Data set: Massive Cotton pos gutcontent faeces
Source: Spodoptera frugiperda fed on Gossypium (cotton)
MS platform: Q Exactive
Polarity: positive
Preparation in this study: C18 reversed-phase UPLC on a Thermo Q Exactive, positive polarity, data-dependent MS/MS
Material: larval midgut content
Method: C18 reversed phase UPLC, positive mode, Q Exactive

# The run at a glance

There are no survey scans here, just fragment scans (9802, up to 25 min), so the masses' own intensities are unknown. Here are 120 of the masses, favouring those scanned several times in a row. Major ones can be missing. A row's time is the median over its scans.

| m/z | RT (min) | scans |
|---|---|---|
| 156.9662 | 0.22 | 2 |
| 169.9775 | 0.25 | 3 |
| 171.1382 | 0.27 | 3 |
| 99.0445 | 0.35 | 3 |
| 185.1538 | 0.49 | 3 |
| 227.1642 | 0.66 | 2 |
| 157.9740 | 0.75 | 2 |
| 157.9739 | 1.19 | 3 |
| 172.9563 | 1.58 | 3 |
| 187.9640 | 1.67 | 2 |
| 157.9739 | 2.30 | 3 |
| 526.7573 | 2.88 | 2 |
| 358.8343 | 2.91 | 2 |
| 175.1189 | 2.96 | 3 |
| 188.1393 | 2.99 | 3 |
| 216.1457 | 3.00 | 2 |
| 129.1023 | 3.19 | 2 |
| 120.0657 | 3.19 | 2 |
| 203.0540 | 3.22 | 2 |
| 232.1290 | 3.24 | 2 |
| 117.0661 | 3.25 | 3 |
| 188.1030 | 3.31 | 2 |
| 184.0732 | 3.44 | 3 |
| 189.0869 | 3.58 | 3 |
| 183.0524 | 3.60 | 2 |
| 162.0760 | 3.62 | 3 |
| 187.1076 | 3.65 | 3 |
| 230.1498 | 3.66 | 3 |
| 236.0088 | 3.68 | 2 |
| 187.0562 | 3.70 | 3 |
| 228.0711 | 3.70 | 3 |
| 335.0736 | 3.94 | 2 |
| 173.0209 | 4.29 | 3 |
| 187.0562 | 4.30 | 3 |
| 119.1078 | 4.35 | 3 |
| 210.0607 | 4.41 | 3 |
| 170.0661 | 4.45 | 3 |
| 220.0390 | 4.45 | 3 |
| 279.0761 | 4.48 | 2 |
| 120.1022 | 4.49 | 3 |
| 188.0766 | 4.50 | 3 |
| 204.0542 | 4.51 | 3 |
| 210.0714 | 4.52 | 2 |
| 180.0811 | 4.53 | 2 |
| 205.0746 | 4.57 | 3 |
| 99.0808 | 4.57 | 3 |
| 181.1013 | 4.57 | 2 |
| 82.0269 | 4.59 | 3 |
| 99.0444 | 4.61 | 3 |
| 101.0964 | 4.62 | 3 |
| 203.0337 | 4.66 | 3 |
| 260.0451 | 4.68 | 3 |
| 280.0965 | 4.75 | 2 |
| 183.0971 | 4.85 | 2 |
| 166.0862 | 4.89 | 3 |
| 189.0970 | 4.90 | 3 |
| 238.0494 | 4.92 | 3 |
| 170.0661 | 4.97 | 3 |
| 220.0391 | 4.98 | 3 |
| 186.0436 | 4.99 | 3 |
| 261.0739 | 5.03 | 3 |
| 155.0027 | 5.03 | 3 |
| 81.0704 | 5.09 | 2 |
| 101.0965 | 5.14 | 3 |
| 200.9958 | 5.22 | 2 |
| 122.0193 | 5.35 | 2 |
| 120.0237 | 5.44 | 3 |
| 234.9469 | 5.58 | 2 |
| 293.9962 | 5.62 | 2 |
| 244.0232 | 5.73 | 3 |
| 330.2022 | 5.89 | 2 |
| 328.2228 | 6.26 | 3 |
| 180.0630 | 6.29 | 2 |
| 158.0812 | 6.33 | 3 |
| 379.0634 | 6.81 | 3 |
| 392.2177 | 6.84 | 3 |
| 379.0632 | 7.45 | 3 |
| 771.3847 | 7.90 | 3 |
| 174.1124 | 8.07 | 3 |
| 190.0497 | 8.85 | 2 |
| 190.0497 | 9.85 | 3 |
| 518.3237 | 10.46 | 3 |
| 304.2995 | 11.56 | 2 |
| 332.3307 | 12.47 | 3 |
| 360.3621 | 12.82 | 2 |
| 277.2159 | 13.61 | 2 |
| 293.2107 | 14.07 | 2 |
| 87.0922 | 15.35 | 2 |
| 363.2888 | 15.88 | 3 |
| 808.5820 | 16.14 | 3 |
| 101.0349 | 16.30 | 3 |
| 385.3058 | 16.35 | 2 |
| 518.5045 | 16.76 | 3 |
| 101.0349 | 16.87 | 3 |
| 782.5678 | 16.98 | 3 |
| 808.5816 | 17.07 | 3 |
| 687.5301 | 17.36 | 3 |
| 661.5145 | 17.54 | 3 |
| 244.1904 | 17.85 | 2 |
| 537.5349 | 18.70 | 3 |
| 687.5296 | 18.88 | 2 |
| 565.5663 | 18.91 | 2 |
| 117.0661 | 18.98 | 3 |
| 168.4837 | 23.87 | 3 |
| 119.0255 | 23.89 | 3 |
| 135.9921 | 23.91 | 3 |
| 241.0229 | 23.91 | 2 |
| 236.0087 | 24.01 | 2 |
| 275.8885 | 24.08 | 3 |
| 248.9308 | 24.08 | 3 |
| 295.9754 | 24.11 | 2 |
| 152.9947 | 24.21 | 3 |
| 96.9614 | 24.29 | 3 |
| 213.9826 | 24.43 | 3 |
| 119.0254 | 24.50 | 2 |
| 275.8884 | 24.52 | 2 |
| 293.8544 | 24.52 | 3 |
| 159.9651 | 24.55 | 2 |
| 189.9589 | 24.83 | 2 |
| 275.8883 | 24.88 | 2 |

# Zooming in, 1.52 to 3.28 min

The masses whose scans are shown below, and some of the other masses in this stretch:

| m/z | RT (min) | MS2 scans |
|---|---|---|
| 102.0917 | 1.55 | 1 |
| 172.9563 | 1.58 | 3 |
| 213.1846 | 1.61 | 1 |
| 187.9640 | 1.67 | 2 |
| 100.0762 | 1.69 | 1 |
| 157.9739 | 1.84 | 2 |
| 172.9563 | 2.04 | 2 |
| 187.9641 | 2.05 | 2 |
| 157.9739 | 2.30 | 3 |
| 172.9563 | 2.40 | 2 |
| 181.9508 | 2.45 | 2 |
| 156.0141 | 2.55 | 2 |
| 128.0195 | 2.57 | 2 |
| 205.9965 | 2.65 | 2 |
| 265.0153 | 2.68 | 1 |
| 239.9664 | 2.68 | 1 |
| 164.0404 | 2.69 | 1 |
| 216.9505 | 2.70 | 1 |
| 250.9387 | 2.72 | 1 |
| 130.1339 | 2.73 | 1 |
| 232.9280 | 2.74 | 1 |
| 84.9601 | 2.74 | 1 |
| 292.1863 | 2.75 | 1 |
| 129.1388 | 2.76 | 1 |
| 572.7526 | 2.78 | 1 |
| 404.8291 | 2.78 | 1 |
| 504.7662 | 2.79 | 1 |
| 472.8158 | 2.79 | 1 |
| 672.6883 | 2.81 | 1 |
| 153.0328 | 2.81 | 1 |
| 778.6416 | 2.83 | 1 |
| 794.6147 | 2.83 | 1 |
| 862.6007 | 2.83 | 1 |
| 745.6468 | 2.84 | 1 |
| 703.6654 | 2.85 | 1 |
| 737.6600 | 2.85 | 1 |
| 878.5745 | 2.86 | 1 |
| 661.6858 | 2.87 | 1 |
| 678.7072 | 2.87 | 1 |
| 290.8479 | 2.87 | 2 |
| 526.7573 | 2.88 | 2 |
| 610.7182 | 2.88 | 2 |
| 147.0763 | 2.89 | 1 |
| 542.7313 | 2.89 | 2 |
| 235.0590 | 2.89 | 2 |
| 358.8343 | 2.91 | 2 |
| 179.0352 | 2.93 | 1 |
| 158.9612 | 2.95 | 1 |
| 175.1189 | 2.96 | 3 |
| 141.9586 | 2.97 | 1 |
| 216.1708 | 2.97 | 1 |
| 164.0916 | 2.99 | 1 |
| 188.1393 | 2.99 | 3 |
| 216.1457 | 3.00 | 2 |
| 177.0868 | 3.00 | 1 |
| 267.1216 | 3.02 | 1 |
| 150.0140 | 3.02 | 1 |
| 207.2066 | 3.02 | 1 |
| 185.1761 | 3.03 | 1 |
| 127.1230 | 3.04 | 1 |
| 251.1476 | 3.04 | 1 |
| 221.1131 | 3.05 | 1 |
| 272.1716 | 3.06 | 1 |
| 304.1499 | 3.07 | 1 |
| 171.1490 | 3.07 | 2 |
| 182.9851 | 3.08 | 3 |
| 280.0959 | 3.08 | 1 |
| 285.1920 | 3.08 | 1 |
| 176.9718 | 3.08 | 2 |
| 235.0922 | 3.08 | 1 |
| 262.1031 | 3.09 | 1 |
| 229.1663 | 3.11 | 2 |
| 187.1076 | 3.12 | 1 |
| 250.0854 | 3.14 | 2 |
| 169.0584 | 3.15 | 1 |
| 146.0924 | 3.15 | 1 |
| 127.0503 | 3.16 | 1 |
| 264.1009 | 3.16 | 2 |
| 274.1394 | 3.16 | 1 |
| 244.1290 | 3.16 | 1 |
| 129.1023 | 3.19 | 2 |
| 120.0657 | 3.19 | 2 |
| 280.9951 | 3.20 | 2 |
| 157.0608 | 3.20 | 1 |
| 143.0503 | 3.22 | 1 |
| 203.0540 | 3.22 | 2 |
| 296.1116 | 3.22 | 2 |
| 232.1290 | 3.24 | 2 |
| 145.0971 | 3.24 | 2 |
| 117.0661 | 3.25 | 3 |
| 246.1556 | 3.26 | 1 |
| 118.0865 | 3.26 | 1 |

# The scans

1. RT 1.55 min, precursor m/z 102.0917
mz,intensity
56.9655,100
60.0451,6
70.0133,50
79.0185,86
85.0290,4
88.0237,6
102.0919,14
The ion is C5H12NO+. Another ion of the same compound would help confirm this. Much of the strong signal is not assigned to this ion.

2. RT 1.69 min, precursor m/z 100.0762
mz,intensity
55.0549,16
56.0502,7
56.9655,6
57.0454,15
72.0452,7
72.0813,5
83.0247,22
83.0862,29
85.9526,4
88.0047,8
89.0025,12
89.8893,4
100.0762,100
Losses from the precursor: CO to 72.0813, C2H4 to 72.0452, CH3NO to 55.0549. By mass alone: 72.0813 C4H10N+, 55.0549 C4H7+.

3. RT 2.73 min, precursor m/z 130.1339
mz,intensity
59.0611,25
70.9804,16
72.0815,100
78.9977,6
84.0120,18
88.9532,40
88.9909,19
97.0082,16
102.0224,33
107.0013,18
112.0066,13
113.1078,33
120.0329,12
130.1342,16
Likely formula C6H15N3 ([M+H]+, ion C6H16N3+).

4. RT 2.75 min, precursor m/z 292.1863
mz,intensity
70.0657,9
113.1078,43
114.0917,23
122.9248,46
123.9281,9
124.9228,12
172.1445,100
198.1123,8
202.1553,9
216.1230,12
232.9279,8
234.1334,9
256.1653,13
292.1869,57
Losses from the precursor: 2 H2O to 256.1653. By mass alone: 172.1445 C8H18N3O+, 114.0917 C6H12NO+, 113.1078 C6H13N2+, 70.0657 C4H8N+.

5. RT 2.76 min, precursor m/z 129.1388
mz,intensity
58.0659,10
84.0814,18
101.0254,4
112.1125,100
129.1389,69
Likely formula C7H16N2 ([M+H]+, ion C7H17N2+). Likely class: Organonitrogen compounds.
Structure candidates for C7H16N2 [M+H]+, most likely first:
3-pyrrolidin-1-ylpropan-1-amine, NCCCN1CCCC1 (0.23)
something else (0.77)
Assigned peaks:
129.1389 = precursor
112.1125 = C7H14N+ (NH3 lost)
84.0814 = C5H10N+ (C2H7N lost)
58.0659 = C3H8N+ (C4H9N lost)

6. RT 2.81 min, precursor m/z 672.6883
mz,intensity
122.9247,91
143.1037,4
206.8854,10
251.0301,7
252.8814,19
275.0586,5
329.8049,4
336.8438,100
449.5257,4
Reads as inorganic or metal-containing ion.

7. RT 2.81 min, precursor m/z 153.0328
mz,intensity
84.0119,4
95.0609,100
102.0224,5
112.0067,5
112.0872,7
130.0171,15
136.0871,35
Unknown.

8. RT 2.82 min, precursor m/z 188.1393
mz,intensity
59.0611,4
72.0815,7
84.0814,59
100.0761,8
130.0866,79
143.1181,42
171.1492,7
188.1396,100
[M+H]+ of NIL (C8H17N3O2); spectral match. CC(N)=NCCCCC(N)C(=O)O. (Carboxylic acids and derivatives).
Assigned peaks:
188.1396 = precursor
143.1181 = C7H15N2O+ (CH3NO lost)
130.0866 = C6H12NO2+ (C2H6N2 lost)
84.0814 = C5H10N+
59.0611 = C2H7N2+

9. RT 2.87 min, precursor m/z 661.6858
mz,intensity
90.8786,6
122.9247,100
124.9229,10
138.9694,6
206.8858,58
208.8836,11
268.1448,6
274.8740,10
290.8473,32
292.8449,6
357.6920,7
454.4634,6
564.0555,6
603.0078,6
Reads as inorganic or metal-containing ion.

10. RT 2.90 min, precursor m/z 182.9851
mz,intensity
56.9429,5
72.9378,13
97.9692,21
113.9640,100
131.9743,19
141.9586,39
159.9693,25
Reads as inorganic or metal-containing ion.

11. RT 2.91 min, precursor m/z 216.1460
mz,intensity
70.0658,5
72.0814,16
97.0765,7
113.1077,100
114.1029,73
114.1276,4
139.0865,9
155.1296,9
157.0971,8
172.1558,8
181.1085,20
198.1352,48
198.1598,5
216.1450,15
Likely formula C8H17N5O2 ([M+H]+, ion C8H18N5O2+).
Assigned peaks:
216.1450 = precursor
198.1352 = C8H16N5O+ (H2O lost)
181.1085 = C8H13N4O+ (H2O + NH3 lost)
172.1558 = C7H18N5+ (CO2 lost)
157.0971 = C7H13N2O2+ (CH5N3 lost)
155.1296 = C7H15N4+ (CH3NO2 lost)
139.0865 = C7H11N2O+ (CH7N3O lost)
114.1029 = C5H12N3+
113.1077 = C6H13N2+
97.0765 = C5H9N2+
72.0814 = C4H10N+
70.0658 = C4H8N+

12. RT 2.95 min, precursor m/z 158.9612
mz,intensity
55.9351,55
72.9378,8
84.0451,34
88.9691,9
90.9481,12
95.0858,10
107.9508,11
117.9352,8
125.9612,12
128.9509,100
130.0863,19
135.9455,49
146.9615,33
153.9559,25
Reads as inorganic or metal-containing ion.

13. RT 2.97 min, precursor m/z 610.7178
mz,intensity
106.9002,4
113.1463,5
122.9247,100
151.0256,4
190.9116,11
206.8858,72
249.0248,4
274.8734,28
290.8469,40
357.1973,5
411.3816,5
Reads as inorganic or metal-containing ion.

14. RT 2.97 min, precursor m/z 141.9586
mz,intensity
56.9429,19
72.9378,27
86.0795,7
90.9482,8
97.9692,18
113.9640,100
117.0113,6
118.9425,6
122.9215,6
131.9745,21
Reads as inorganic or metal-containing ion.

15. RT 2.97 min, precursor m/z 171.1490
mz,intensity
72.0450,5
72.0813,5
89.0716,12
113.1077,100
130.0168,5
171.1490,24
Likely formula C9H18N2O ([M+H]+, ion C9H19N2O+).
Assigned peaks:
171.1490 = precursor
113.1077 = C6H13N2+ (C3H6O lost)
89.0716 = C3H9N2O+ (C6H10 lost)
72.0813 = C4H10N+ (C5H9NO lost)
72.0450 = C3H6NO+ (C6H13N lost)

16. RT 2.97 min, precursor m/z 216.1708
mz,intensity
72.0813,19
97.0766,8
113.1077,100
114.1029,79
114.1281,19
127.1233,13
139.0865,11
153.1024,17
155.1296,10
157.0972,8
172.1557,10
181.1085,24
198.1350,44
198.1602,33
Best ion formula, uncertain: C10H22N3O2+.
Assigned peaks:
198.1602 = C10H20N3O+ (H2O lost)
157.0972 = C7H13N2O2+ (C3H9N lost)
153.1024 = C8H13N2O+
139.0865 = C7H11N2O+
127.1233 = C7H15N2+ (C3H7NO2 lost)
114.1281 = C7H16N+
114.1029 = C5H12N3+
113.1077 = C6H13N2+
97.0766 = C5H9N2+
72.0813 = C4H10N+

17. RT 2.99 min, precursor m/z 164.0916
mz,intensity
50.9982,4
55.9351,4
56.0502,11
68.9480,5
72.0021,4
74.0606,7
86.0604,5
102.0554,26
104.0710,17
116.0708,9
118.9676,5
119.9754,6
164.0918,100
Likely formula C6H13NO4 ([M+H]+, ion C6H14NO4+). Likely class: Carboxylic acids and derivatives.
Structure candidates for C6H13NO4 [M+H]+, most likely first:
3-(2,3-dihydroxypropylamino)propanoic acid, O=C(O)CCNCC(O)CO (0.10)
something else (0.90)
Assigned peaks:
164.0918 = precursor
116.0708 = C5H10NO2+ (CH4O2 lost)
104.0710 = C4H10NO2+ (C2H4O2 lost)
102.0554 = C4H8NO2+ (C2H6O2 lost)
86.0604 = C4H8NO+ (C2H6O3 lost)
74.0606 = C3H8NO+ (C3H6O3 lost)
56.0502 = C3H6N+

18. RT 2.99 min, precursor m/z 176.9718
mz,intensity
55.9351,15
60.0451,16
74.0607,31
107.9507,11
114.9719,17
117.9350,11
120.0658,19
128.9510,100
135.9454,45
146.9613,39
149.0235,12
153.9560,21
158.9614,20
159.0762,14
Reads as inorganic or metal-containing ion.

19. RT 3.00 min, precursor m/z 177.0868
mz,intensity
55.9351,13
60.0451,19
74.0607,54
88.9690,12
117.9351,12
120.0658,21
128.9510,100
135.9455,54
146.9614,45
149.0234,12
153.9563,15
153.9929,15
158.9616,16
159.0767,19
The ion is C6H13N2O4+. Much of the strong signal is not assigned to this ion.

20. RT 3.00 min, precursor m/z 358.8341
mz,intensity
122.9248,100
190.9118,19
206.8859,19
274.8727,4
Reads as inorganic or metal-containing ion.

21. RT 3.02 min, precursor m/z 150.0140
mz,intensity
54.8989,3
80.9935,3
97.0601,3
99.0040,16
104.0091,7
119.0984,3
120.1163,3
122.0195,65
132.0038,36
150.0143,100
Losses from the precursor: H2O to 132.0038, CO to 122.0195, CH2O2 to 104.0091.

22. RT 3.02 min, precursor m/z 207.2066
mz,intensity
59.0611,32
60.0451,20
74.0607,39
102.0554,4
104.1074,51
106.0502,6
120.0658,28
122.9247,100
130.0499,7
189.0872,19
Possibly a dimer of the ion at 104.1074. By mass alone: 104.1074 C5H14NO+. Often a marker: 104.1074 (choline); isomers are possible.

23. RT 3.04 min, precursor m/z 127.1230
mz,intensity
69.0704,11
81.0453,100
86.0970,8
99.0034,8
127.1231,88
Best ion formula, uncertain: C7H15N2+. Possibly formed in the source.

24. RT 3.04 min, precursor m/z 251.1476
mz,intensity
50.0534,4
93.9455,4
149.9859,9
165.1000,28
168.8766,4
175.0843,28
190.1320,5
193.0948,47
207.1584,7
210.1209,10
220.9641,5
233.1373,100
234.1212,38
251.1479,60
Likely formula C10H20N4O2 ([M+Na]+, ion C10H20N4NaO2+). Likely class: Carboxylic acids and derivatives.
Assigned peaks:
251.1479 = precursor
234.1212 = C10H17N3NaO2+ (NH3 lost)
233.1373 = C10H18N4NaO+ (H2O lost)
210.1209 = C8H17N3NaO2+ (C2H3N lost)
207.1584 = C9H20N4Na+ (CO2 lost)
193.0948 = C8H14N2NaO2+ (C2H6N2 lost)
190.1320 = C9H17N3Na+ (CH3NO2 lost)
175.0843 = C8H12N2NaO+ (C2H8N2O lost)
165.1000 = C7H14N2NaO+ (C3H6N2O lost)

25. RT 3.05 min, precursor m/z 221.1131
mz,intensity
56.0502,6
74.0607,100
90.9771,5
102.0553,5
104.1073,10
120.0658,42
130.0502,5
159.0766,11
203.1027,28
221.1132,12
Likely formula C8H16N2O5 ([M+H]+, ion C8H17N2O5+). Likely class: Carboxylic acids and derivatives.
Structure candidates for C8H16N2O5 [M+H]+, most likely first:
threonyl-threonine, CC(O)C(N)C(=O)NC(C(=O)O)C(C)O (0.61)
CC(O)C(N)C(=O)OC(C)C(N)C(=O)O (0.03)
something else (0.36)
Assigned peaks:
221.1132 = precursor
203.1027 = C8H15N2O4+ (H2O lost)
159.0766 = C6H11N2O3+ (C2H6O2 lost)
130.0502 = C5H8NO3+ (C3H9NO2 lost)
120.0658 = C4H10NO3+
104.1073 = C5H14NO+
102.0553 = C4H8NO2+
74.0607 = C3H8NO+
56.0502 = C3H6N+

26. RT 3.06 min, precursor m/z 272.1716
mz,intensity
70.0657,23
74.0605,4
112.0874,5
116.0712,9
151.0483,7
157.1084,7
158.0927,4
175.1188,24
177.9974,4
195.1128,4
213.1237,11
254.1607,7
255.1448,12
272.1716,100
Tentatively Prolylarginine, N=C(N)NCCCC(NC(=O)C1CCCN1)C(=O)O or a related isomer (C11H21N5O3, [M+H]+). Likely class: Carboxylic acids and derivatives.
Assigned peaks:
272.1716 = precursor
213.1237 = C10H17N2O3+ (CH5N3 lost)
195.1128 = C10H15N2O2+ (CH7N3O lost)
175.1188 = C6H15N4O2+ (C5H7NO lost)
158.0927 = C6H12N3O2+
157.1084 = C6H13N4O+
116.0712 = C5H10NO2+
112.0874 = C5H10N3+
74.0605 = C3H8NO+
70.0657 = C4H8N+

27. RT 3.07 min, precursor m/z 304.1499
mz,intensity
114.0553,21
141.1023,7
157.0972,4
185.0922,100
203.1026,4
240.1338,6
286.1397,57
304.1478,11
Likely Nicotianamine, NC(CCNC(CCN1CCC1C(=O)O)C(=O)O)C(=O)O (C12H21N3O6, [M+H]+). Likely class: Carboxylic acids and derivatives.
Structure candidates for C12H21N3O6 [M+H]+, most likely first:
Nicotianamine, NC(CCNC(CCN1CCC1C(=O)O)C(=O)O)C(=O)O (0.76)
something else (0.24)
Assigned peaks:
304.1478 = precursor
286.1397 = C12H20N3O5+ (H2O lost)
203.1026 = C8H15N2O4+
185.0922 = C8H13N2O3+
157.0972 = C7H13N2O2+
141.1023 = C7H13N2O+
114.0553 = C5H8NO2+

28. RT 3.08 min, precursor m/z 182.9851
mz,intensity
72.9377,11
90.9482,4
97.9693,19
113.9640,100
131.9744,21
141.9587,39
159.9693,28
Reads as inorganic or metal-containing ion.

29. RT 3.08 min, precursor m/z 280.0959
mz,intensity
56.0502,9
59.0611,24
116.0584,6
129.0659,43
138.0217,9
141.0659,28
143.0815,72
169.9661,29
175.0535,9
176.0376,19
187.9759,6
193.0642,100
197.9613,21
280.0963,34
Likely formula C9H17N3O5S ([M+H]+, ion C9H18N3O5S+). Likely class: Carboxylic acids and derivatives.
Assigned peaks:
280.0963 = precursor
193.0642 = C6H13N2O3S+ (C3H5NO2 lost)
176.0376 = C6H10NO3S+
175.0535 = C6H11N2O2S+
143.0815 = C6H11N2O2+
141.0659 = C6H9N2O2+
138.0217 = C3H8NO3S+
129.0659 = C5H9N2O2+
59.0611 = C2H7N2+
56.0502 = C3H6N+

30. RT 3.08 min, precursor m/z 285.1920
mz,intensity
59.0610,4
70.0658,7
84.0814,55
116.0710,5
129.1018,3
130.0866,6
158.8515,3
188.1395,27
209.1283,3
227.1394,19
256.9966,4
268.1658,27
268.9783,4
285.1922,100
Likely formula C13H24N4O3 ([M+H]+, ion C13H25N4O3+). Likely class: Carboxylic acids and derivatives.
Structure candidates for C13H24N4O3 [M+H]+, most likely first:
CC(=N)NCCCCC(N)C(=O)N1CCCC1C(=O)O (in silico) (0.16)
something else (0.84)
Assigned peaks:
285.1922 = precursor
268.1658 = C13H22N3O3+ (NH3 lost)
227.1394 = C11H19N2O3+ (C2H6N2 lost)
209.1283 = C11H17N2O2+ (C2H8N2O lost)
188.1395 = C8H18N3O2+ (C5H7NO lost)
130.0866 = C6H12NO2+
129.1018 = C6H13N2O+
116.0710 = C5H10NO2+
84.0814 = C5H10N+
70.0658 = C4H8N+
59.0610 = C2H7N2+

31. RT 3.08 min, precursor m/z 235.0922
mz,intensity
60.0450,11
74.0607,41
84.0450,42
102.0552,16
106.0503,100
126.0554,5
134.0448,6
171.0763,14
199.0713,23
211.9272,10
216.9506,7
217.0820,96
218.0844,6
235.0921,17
Likely formula C8H14N2O6 ([M+H]+, ion C8H15N2O6+). Likely class: Carboxylic acids and derivatives.
Structure candidates for C8H14N2O6 [M+H]+, most likely first:
H-glu-ser-oh, NC(CCC(=O)O)C(=O)NC(CO)C(=O)O (0.28)
NC(CCC(=O)NC(CO)C(=O)O)C(=O)O (0.06)
something else (0.66)
Assigned peaks:
235.0921 = precursor
217.0820 = C8H13N2O5+ (H2O lost)
199.0713 = C8H11N2O4+ (2 H2O lost)
171.0763 = C7H11N2O3+ (CH2O2 + H2O lost)
134.0448 = C4H8NO4+
126.0554 = C6H8NO2+
106.0503 = C3H8NO3+
102.0552 = C4H8NO2+
84.0450 = C4H6NO+
74.0607 = C3H8NO+
60.0450 = C2H6NO+

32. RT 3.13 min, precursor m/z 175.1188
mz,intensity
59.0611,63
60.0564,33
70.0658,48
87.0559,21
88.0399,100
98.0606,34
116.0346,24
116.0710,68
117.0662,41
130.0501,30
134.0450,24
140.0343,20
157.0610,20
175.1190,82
The ion is C6H15N4O2+. Possibly formed in the source.
Assigned peaks:
175.1190 = precursor
117.0662 = C4H9N2O2+ (C2H6N2 lost)
116.0710 = C5H10NO2+ (CH5N3 lost)
98.0606 = C5H8NO+ (CH7N3O lost)
88.0399 = C3H6NO2+ (C3H9N3 lost)
87.0559 = C3H7N2O+ (C3H8N2O lost)
70.0658 = C4H8N+
59.0611 = C2H7N2+

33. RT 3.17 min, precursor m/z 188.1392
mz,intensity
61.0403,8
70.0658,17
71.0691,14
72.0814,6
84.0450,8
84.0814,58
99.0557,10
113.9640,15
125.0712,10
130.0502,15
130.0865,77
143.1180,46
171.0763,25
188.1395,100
Likely formula C8H17N3O2 ([M+H]+, ion C8H18N3O2+).
Assigned peaks:
188.1395 = precursor
143.1180 = C7H15N2O+ (CH3NO lost)
130.0865 = C6H12NO2+ (C2H6N2 lost)
125.0712 = C6H9N2O+
99.0557 = C4H7N2O+ (C4H11NO lost)
84.0814 = C5H10N+
84.0450 = C4H6NO+
72.0814 = C4H10N+
70.0658 = C4H8N+

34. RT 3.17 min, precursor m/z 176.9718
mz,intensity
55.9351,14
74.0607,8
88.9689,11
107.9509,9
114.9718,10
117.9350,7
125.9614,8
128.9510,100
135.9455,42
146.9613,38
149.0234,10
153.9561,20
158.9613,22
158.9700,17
Reads as inorganic or metal-containing ion.

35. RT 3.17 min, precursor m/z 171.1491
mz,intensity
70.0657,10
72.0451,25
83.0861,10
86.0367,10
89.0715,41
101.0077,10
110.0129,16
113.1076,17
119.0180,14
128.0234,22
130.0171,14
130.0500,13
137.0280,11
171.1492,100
Likely formula C9H18N2O ([M+H]+, ion C9H19N2O+).

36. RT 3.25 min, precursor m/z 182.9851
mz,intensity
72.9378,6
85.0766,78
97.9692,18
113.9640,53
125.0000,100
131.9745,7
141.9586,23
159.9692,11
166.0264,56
Reads as inorganic or metal-containing ion. This scan alone may not settle the call.

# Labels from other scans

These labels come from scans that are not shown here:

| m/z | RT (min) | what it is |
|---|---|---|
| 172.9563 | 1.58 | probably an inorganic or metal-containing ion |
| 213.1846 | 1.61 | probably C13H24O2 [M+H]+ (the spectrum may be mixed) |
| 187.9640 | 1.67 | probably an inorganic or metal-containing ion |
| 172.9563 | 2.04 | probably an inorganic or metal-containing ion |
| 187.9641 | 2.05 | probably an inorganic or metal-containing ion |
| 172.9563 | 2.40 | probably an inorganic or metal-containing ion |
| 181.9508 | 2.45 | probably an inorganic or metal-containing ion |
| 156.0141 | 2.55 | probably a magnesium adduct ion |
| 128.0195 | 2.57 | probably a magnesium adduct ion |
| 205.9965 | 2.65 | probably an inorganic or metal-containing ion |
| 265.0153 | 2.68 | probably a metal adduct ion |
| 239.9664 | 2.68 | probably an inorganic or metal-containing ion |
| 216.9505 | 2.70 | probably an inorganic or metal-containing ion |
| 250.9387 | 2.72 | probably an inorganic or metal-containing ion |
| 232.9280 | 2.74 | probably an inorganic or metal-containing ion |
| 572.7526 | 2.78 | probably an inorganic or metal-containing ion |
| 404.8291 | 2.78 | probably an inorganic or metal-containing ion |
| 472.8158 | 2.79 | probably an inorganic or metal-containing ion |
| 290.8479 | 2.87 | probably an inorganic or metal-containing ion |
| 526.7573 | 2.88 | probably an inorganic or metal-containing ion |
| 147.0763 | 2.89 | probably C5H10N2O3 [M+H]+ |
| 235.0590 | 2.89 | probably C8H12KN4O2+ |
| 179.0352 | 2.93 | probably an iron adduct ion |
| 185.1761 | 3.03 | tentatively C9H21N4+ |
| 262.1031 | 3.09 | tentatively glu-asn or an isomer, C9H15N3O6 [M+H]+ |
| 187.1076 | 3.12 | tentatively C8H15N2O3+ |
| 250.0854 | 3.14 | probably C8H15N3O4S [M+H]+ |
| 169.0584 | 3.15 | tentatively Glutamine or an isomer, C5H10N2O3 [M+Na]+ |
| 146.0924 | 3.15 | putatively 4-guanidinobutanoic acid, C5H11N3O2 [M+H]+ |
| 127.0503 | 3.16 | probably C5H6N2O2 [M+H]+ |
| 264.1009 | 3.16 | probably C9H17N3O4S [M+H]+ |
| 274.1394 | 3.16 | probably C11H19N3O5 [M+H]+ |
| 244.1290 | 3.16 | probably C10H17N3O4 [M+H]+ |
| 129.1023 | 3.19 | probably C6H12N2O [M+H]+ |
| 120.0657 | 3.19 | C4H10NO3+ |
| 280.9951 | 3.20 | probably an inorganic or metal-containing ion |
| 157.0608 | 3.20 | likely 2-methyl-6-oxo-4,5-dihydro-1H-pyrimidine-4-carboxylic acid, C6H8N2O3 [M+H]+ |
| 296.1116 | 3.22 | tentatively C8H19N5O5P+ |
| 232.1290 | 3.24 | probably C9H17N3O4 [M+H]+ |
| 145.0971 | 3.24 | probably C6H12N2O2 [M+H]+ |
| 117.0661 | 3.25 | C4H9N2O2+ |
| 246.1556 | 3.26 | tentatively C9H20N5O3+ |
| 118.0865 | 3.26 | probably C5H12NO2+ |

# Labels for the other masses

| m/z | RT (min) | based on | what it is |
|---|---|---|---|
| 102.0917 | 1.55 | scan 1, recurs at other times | probably C5H12NO+ (the spectrum may be mixed) (perhaps background, or a peak's tail) |
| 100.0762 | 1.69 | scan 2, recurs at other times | not assigned (perhaps background, or a peak's tail) |
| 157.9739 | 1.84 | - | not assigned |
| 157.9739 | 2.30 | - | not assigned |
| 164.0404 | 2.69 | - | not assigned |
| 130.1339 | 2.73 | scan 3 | probably C6H15N3 [M+H]+ |
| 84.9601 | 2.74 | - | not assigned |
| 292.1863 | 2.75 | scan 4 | not assigned |
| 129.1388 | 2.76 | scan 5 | probably C7H16N2 [M+H]+ |
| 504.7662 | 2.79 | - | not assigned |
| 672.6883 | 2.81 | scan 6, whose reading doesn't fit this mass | not assigned |
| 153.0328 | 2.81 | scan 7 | not assigned |
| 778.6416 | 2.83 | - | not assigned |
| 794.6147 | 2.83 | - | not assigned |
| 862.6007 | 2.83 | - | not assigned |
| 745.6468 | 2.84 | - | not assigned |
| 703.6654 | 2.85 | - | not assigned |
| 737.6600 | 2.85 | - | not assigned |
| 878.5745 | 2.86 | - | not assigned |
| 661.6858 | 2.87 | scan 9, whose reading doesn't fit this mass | not assigned |
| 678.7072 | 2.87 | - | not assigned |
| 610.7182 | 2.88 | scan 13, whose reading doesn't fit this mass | not assigned |
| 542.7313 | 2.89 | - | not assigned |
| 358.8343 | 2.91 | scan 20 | probably an inorganic or metal-containing ion |
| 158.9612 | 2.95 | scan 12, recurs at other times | probably an inorganic or metal-containing ion (perhaps background, or a peak's tail) |
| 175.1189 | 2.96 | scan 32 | C6H15N4O2+ |
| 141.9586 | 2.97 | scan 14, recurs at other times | probably an inorganic or metal-containing ion (perhaps background, or a peak's tail) |
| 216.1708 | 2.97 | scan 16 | tentatively C10H22N3O2+ |
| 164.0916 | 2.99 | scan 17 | probably C6H13NO4 [M+H]+ |
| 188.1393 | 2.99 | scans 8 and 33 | putatively NIL, C8H17N3O2 [M+H]+ |
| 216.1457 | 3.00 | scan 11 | probably C8H17N5O2 [M+H]+ |
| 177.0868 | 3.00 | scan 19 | probably C6H13N2O4+ (the spectrum may be mixed) |
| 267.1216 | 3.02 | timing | probably [M+K]+ of the molecule that gives 251.1476 (C10H20N4O2) |
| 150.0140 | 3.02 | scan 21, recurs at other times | not assigned (perhaps background, or a peak's tail) |
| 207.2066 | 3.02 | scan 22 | not assigned |
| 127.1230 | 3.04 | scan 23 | tentatively C7H15N2+ |
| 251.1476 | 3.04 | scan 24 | probably C10H20N4O2 [M+Na]+ |
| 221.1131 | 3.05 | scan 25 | probably C8H16N2O5 [M+H]+ |
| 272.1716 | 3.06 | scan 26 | tentatively Prolylarginine or an isomer, C11H21N5O3 [M+H]+ |
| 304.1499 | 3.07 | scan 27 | likely Nicotianamine, C12H21N3O6 [M+H]+ |
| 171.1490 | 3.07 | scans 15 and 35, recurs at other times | probably C9H18N2O [M+H]+ (perhaps background, or a peak's tail) |
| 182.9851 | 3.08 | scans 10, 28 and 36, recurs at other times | probably an inorganic or metal-containing ion (perhaps background, or a peak's tail) |
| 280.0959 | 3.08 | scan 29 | probably C9H17N3O5S [M+H]+ |
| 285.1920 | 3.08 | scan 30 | probably C13H24N4O3 [M+H]+ |
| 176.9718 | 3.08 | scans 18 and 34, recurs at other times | probably an inorganic or metal-containing ion (perhaps background, or a peak's tail) |
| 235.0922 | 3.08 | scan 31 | probably C8H14N2O6 [M+H]+ |
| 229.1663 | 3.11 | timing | probably [M+H]+ of the molecule that gives 251.1476 (C10H20N4O2) |
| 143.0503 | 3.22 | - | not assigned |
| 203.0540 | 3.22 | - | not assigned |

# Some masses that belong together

- At 3.04 min, 3 masses probably come from one molecule, C10H20N4O2: 251.1476 [M+Na]+, 229.1663 [M+H]+ and 267.1216 [M+K]+.